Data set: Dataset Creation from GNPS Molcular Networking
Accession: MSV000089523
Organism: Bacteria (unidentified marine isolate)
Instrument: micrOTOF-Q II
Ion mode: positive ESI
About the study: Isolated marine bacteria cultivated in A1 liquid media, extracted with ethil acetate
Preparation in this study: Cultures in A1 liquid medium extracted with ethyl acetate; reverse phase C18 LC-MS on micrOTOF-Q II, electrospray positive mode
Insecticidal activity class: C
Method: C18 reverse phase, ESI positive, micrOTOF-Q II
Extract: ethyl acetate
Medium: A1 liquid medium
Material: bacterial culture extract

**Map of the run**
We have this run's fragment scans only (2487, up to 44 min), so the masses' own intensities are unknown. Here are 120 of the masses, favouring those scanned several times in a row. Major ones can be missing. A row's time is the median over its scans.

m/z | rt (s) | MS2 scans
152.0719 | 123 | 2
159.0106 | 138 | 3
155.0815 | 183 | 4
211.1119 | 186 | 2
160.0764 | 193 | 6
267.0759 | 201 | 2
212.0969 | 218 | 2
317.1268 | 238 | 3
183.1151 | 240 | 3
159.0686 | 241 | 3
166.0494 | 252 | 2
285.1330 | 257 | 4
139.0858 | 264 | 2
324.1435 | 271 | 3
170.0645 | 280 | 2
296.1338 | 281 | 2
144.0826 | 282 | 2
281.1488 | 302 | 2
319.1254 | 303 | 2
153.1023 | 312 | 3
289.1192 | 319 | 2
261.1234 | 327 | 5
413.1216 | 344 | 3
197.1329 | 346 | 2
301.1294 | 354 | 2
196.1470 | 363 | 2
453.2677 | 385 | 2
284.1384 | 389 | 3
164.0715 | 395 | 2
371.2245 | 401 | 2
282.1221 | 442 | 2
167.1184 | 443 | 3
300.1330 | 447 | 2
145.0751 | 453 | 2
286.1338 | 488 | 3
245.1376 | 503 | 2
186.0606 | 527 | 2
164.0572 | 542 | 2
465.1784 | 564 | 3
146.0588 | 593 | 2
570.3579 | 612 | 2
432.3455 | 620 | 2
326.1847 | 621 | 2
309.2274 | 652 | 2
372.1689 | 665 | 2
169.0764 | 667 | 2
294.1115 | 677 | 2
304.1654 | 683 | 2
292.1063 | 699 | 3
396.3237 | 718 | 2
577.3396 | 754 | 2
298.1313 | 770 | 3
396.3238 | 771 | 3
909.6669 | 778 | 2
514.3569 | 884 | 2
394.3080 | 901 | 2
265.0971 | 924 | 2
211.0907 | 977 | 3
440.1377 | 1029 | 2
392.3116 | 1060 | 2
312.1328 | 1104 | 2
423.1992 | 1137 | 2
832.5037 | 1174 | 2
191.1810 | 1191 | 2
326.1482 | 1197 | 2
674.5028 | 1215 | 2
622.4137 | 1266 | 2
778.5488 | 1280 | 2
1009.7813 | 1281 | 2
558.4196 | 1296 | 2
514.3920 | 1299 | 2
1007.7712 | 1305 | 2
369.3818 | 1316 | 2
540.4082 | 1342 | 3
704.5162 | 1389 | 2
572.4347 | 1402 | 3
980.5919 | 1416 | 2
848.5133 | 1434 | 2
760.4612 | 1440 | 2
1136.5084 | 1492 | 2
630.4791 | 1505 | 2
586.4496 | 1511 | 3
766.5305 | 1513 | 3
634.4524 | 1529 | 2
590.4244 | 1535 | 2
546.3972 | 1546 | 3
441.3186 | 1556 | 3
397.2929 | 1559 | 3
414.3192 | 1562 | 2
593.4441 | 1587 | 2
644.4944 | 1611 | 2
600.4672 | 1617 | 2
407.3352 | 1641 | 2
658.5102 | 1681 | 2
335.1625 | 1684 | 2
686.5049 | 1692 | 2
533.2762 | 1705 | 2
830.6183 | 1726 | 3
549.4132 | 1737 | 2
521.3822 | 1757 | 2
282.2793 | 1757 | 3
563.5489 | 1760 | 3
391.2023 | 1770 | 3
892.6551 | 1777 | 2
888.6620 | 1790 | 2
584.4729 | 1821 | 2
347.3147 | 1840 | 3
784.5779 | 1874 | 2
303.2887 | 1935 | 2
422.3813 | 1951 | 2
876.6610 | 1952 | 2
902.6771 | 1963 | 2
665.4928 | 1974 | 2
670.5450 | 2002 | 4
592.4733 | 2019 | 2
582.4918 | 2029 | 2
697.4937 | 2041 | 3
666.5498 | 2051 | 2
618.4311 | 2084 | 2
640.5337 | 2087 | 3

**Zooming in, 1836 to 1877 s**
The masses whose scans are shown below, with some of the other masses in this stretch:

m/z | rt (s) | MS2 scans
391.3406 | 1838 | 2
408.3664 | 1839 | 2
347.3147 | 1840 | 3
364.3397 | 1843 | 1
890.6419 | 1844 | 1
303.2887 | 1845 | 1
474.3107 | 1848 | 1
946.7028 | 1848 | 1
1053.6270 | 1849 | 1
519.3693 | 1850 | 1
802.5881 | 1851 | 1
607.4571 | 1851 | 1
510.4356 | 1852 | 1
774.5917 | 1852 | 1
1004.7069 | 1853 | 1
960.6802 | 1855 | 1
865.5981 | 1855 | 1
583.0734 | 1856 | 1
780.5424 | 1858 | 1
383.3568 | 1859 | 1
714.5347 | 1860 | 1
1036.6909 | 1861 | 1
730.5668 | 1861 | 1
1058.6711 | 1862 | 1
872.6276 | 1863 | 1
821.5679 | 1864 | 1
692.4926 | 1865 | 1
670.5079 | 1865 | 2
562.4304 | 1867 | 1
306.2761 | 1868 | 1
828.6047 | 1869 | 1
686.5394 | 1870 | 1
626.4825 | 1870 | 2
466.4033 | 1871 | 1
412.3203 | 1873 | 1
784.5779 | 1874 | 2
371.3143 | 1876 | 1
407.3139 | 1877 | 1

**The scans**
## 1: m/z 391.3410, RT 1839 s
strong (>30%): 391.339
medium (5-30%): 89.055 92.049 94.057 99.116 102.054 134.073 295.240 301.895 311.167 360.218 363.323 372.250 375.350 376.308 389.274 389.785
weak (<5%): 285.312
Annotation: Composition C22H47O5+; not identified further. Another ion of the same compound would help confirm this.

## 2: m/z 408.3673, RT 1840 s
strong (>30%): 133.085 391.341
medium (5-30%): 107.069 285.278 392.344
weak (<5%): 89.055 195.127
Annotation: Tentatively 2-[2-[2-(2-tetradecoxyethoxy)ethoxy]ethoxy]ethanol, CCCCCCCCCCCCCCOCCOCCOCCOCCO or a related isomer (C22H46O5, [M+NH4]+). Confidence 0.61.
Fragment ions: m/z 391.341 C22H47O5+ (loss of NH3) | m/z 107.069 C4H11O3+

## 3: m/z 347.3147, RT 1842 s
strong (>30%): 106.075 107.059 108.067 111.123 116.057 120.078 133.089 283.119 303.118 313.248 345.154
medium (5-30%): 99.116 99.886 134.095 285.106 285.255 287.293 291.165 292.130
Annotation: Composition C20H43O4+; not identified further. Another ion of the same compound would help confirm this.

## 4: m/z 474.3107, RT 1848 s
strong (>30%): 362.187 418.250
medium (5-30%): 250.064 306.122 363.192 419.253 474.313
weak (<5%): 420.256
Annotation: Ion formula probably C28H45NO3P+. Confidence 0.53.
Fragment ions: m/z 474.313 C28H45NO3P+ precursor | m/z 418.250 C24H37NO3P+ (loss of C4H8) | m/z 362.187 C20H29NO3P+ | m/z 306.122 C16H21NO3P+
Structure candidates for C28H44NO3P [M+H]+, most likely first: CC(C)(C)c1ccc(OP(N)(=O)Oc2ccc(C(C)(C)C)cc2C(C)(C)C)c(C(C)(C)C)c1 (in silico): 0.13 | none of these: 0.87

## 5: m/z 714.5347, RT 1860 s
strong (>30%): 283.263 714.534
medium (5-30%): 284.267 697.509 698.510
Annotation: [M+NH4]+ of C36H72O12; probably CCCCCCCCCCCCCCCC(=O)OCCOCCOCCOCCOCCOCCOCCOCCOCCOCCO or a near isomer. Confidence 0.71.
Fragment ions: m/z 714.534 C36H76NO12+ precursor | m/z 698.510 C35H72NO12+ (loss of CH4) | m/z 697.509 C36H73O12+ (loss of NH3) | m/z 283.263 C18H35O2+

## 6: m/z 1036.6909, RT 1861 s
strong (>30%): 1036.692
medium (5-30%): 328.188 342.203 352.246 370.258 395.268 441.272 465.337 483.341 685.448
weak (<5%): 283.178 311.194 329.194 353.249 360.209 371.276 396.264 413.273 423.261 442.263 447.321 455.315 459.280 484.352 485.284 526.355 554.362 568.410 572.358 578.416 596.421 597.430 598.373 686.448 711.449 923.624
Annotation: Tentatively Pumilacidin B, CC(C)CCCCCCCCCC1CC(=O)NC(CCC(=O)O)C(=O)NC(CC(C)C)C(=O)NC(CC(C)C)C(=O)NC(CC(C)C)C(=O)NC(CC(=O)O)C(=O)NC(CC(C)C)C(=O)NC(C(C)C)C(=O)O1 or a related isomer (C53H93N7O13, [M+H]+). Confidence 0.51.

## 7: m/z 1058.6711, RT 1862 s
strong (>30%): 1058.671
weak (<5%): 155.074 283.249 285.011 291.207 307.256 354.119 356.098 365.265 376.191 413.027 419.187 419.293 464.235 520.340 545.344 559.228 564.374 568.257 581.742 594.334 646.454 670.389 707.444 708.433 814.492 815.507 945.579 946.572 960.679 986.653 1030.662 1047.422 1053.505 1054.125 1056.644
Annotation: Appears at about the same time as scan 6, and the two masses fit one molecule, C53H93N7O13, as [M+H]+ there and [M+Na]+ here. From this scan alone: [M+Na]+ of C53H93N7O13; probably Surfactin C, CC(C)CCCCCCCCCC1CC(O)=NC(CCC(=O)O)C(O)=NC(CC(C)C)C(O)=NC(CC(C)C)C(O)=NC(C(C)C)C(O)=NC(CC(=O)O)C(O)=NC(CC(C)C)C(O)=NC(CC(C)C)C(=O)O1 or a near isomer. Confidence 0.71.
Fragment ions: m/z 1058.671 C53H93N7NaO13+ precursor | m/z 283.249 C15H31N4O+
Structure candidates for C53H93N7O13 [M+Na]+, most likely first: Surfactin C, CC(C)CCCCCCCCCC1CC(O)=NC(CCC(=O)O)C(O)=NC(CC(C)C)C(O)=NC(CC(C)C)C(O)=NC(C(C)C)C(O)=NC(CC(=O)O)C(O)=NC(CC(C)C)C(O)=NC(CC(C)C)C(=O)O1: 0.35 | none of these: 0.65

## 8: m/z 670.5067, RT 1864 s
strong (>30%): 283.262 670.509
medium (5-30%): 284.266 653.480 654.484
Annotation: Tentatively CCCCCCCCCCCCCCCC(=O)OCCOCCOCCOCCOCCOCCOCCOCCOCCO or a related isomer (C34H68O11, [M+NH4]+). Confidence 0.70.
Fragment ions: m/z 670.509 C34H72NO11+ precursor | m/z 653.480 C34H69O11+ (loss of NH3) | m/z 283.262 C18H35O2+

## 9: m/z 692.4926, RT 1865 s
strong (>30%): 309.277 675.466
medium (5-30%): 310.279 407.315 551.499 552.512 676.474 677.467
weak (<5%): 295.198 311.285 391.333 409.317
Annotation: Composition C34H71NNaO11+; not identified further. Another ion of the same compound would help confirm this. Confidence 0.96.
Fragment ions: m/z 675.466 C34H68NaO11+ (loss of NH3) | m/z 551.499 C33H68NaO4+ | m/z 409.317 C21H45O7+

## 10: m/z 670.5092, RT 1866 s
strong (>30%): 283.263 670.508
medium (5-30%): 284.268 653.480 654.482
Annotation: Tentatively CCCCCCCCCCCCCCCC(=O)OCCOCCOCCOCCOCCOCCOCCOCCOCCO or a related isomer (C34H68O11, [M+NH4]+). Confidence 0.70.
Fragment ions: m/z 670.508 C34H72NO11+ precursor | m/z 653.480 C34H69O11+ (loss of NH3) | m/z 283.263 C18H35O2+

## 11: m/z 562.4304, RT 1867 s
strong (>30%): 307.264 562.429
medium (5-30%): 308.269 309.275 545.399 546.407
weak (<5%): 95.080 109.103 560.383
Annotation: Tentatively CCCCCC=CCC=CCCCCCCCC(=O)OCCOCCOCCOCCOCCOCCO or a related isomer (C30H56O8, [M+NH4]+). Confidence 0.65.
Fragment ions: m/z 562.429 C30H60NO8+ precursor | m/z 545.399 C30H57O8+ (loss of NH3) | m/z 307.264 C20H35O2+

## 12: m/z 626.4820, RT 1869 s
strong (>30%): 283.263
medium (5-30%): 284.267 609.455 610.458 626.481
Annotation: [M+NH4]+ of C32H64O10; probably CCCCCCCCCCCCCCCC(=O)OCCOCCOCCOCCOCCOCCOCCOCCO or a near isomer. Confidence 0.73.
Fragment ions: m/z 626.481 C32H68NO10+ precursor | m/z 609.455 C32H65O10+ (loss of NH3) | m/z 283.263 C18H35O2+

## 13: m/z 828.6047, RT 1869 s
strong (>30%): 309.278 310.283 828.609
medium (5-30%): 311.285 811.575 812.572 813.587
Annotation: Tentatively CCCCCCCCC=CCCCCCCCC(=O)OCCOCCOCCOCCOCCOCCOCCOCCOCCOCCOCCOCCO or a related isomer (C42H82O14, [M+NH4]+). Confidence 0.51.
Fragment ions: m/z 828.609 C42H86NO14+ precursor | m/z 812.572 C41H82NO14+ (loss of CH4) | m/z 811.575 C42H83O14+ (loss of NH3) | m/z 309.278 C20H37O2+

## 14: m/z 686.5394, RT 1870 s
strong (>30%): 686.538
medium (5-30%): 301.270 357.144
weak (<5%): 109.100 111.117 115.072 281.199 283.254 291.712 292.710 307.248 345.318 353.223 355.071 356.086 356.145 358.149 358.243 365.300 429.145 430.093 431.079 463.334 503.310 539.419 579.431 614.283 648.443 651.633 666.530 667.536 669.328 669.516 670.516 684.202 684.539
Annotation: Precursor loses HF to 666.530. Low-mass fragments fit 111.117 C8H15+. Formula: undetermined. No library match.

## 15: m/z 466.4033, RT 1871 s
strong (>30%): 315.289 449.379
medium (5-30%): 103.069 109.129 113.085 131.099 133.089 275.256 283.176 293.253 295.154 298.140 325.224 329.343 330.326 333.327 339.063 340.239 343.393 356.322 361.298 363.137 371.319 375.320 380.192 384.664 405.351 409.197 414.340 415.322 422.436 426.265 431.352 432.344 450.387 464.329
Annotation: Candidate ion formulas, none certain: C32H52NO+ 0.73. If right, neutral C32H51NO, [M+H]+. Under C32H52NO+: fragments: 449.379 C32H49O+, 405.351 C30H45+. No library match.

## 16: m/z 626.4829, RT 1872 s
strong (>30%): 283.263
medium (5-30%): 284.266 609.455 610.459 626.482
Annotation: [M+NH4]+ of C32H64O10; probably CCCCCCCCCCCCCCCC(=O)OCCOCCOCCOCCOCCOCCOCCOCCO or a near isomer. Confidence 0.73.
Fragment ions: m/z 626.482 C32H68NO10+ precursor | m/z 609.455 C32H65O10+ (loss of NH3) | m/z 283.263 C18H35O2+

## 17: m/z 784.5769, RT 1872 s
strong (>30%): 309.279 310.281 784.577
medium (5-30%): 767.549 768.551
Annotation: Ion C40H82NO13+, likely [M+NH4]+ of C40H78O13; structure open. Confidence 0.81.
Fragment ions: m/z 784.577 C40H82NO13+ precursor | m/z 768.551 C39H78NO13+ (loss of CH4) | m/z 767.549 C40H79O13+ (loss of NH3) | m/z 309.279 C20H37O2+
Structure candidates for C40H78O13 [M+NH4]+, most likely first: CCCCCCCCC=CCCCCCCCC(=O)OCCOCCOCCOCCOCCOCCOCCOCCOCCOCCOCCO (in silico): 0.20 | none of these: 0.80

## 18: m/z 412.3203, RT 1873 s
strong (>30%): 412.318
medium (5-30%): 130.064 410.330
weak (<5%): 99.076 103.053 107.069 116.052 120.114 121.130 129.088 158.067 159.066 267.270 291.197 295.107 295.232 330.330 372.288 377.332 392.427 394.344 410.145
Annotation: Ion formula probably C27H42NO2+. Confidence 0.83.
Fragment ions: m/z 412.318 C27H42NO2+ precursor | m/z 372.288 C24H38NO2+ (loss of C3H4) | m/z 130.064 C9H8N+ | m/z 103.053 C8H7+

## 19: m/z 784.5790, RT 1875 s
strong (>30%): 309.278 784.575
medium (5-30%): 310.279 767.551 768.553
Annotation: Ion C40H82NO13+, likely [M+NH4]+ of C40H78O13; structure open. Confidence 0.81.
Fragment ions: m/z 784.575 C40H82NO13+ precursor | m/z 767.551 C40H79O13+ (loss of NH3) | m/z 309.278 C20H37O2+
Structure candidates for C40H78O13 [M+NH4]+, most likely first: CCCCCCCCC=CCCCCCCCC(=O)OCCOCCOCCOCCOCCOCCOCCOCCOCCOCCOCCO (in silico): 0.20 | none of these: 0.80

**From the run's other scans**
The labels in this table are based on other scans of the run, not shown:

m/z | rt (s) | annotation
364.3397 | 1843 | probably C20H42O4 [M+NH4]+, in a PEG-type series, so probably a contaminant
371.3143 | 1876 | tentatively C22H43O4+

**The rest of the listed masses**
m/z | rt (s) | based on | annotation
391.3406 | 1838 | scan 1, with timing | probably [M+H]+ of the molecule that gives 408.3664 (C22H46O5), usually a lab contaminant
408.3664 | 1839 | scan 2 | tentatively 2-[2-[2-(2-tetradecoxyethoxy)ethoxy]ethoxy]ethanol or an isomer, C22H46O5 [M+NH4]+, usually a lab contaminant
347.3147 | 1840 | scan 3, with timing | probably [M+H]+ of the molecule that gives 364.3397 (C20H42O4), in a PEG-type series, so probably a contaminant
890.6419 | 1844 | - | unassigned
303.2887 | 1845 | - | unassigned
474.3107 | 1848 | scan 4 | tentatively C28H45NO3P+
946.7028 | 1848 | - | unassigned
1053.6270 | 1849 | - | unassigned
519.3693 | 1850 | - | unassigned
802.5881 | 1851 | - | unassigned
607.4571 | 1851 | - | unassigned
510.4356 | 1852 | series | probably a PEG-type polymer or detergent, one of a series with steps of C2H4O
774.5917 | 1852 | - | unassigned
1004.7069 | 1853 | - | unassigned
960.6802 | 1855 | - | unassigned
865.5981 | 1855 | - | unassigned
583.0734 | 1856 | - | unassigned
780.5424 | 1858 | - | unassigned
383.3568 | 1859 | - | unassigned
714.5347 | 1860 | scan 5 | likely CCCCCCCCCCCCCCCC(=O)OCCOCCOCCOCCOCCOCCOCCOCCOCCOCCO or an isomer, C36H72O12 [M+NH4]+, usually a lab contaminant
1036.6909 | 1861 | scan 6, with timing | tentatively Pumilacidin B or an isomer, C53H93N7O13 [M+H]+, though it may just be [M+H]+ of the molecule that gives 1058.6711 (likely Surfactin C or an isomer)
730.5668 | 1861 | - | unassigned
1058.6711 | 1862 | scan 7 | likely Surfactin C or an isomer, C53H93N7O13 [M+Na]+
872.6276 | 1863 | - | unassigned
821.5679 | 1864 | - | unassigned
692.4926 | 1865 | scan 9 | probably C34H71NNaO11+
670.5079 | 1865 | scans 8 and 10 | tentatively CCCCCCCCCCCCCCCC(=O)OCCOCCOCCOCCOCCOCCOCCOCCOCCO or an isomer, C34H68O11 [M+NH4]+, usually a lab contaminant
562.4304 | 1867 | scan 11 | tentatively CCCCCC=CCC=CCCCCCCCC(=O)OCCOCCOCCOCCOCCOCCO or an isomer, C30H56O8 [M+NH4]+, usually a lab contaminant
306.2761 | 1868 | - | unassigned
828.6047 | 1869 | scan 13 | tentatively CCCCCCCCC=CCCCCCCCC(=O)OCCOCCOCCOCCOCCOCCOCCOCCOCCOCCOCCOCCO or an isomer, C42H82O14 [M+NH4]+, usually a lab contaminant
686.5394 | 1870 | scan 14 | unassigned
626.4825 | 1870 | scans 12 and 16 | likely CCCCCCCCCCCCCCCC(=O)OCCOCCOCCOCCOCCOCCOCCOCCO or an isomer, C32H64O10 [M+NH4]+, usually a lab contaminant
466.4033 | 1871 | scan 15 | unassigned
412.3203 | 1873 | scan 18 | tentatively C27H42NO2+
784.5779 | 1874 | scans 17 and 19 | probably C40H78O13 [M+NH4]+
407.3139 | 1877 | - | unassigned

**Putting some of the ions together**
- At 1839 s, 2 masses probably come from one molecule, tentatively 2-[2-[2-(2-tetradecoxyethoxy)ethoxy]ethoxy]ethanol or an isomer (C22H46O5), usually a lab contaminant: 408.3664 [M+NH4]+ and 391.3406 [M+H]+.
- At 1843 s, 2 masses probably come from one molecule, C20H42O4, in a PEG-type series, so probably a contaminant: 364.3397 [M+NH4]+ and 347.3147 [M+H]+.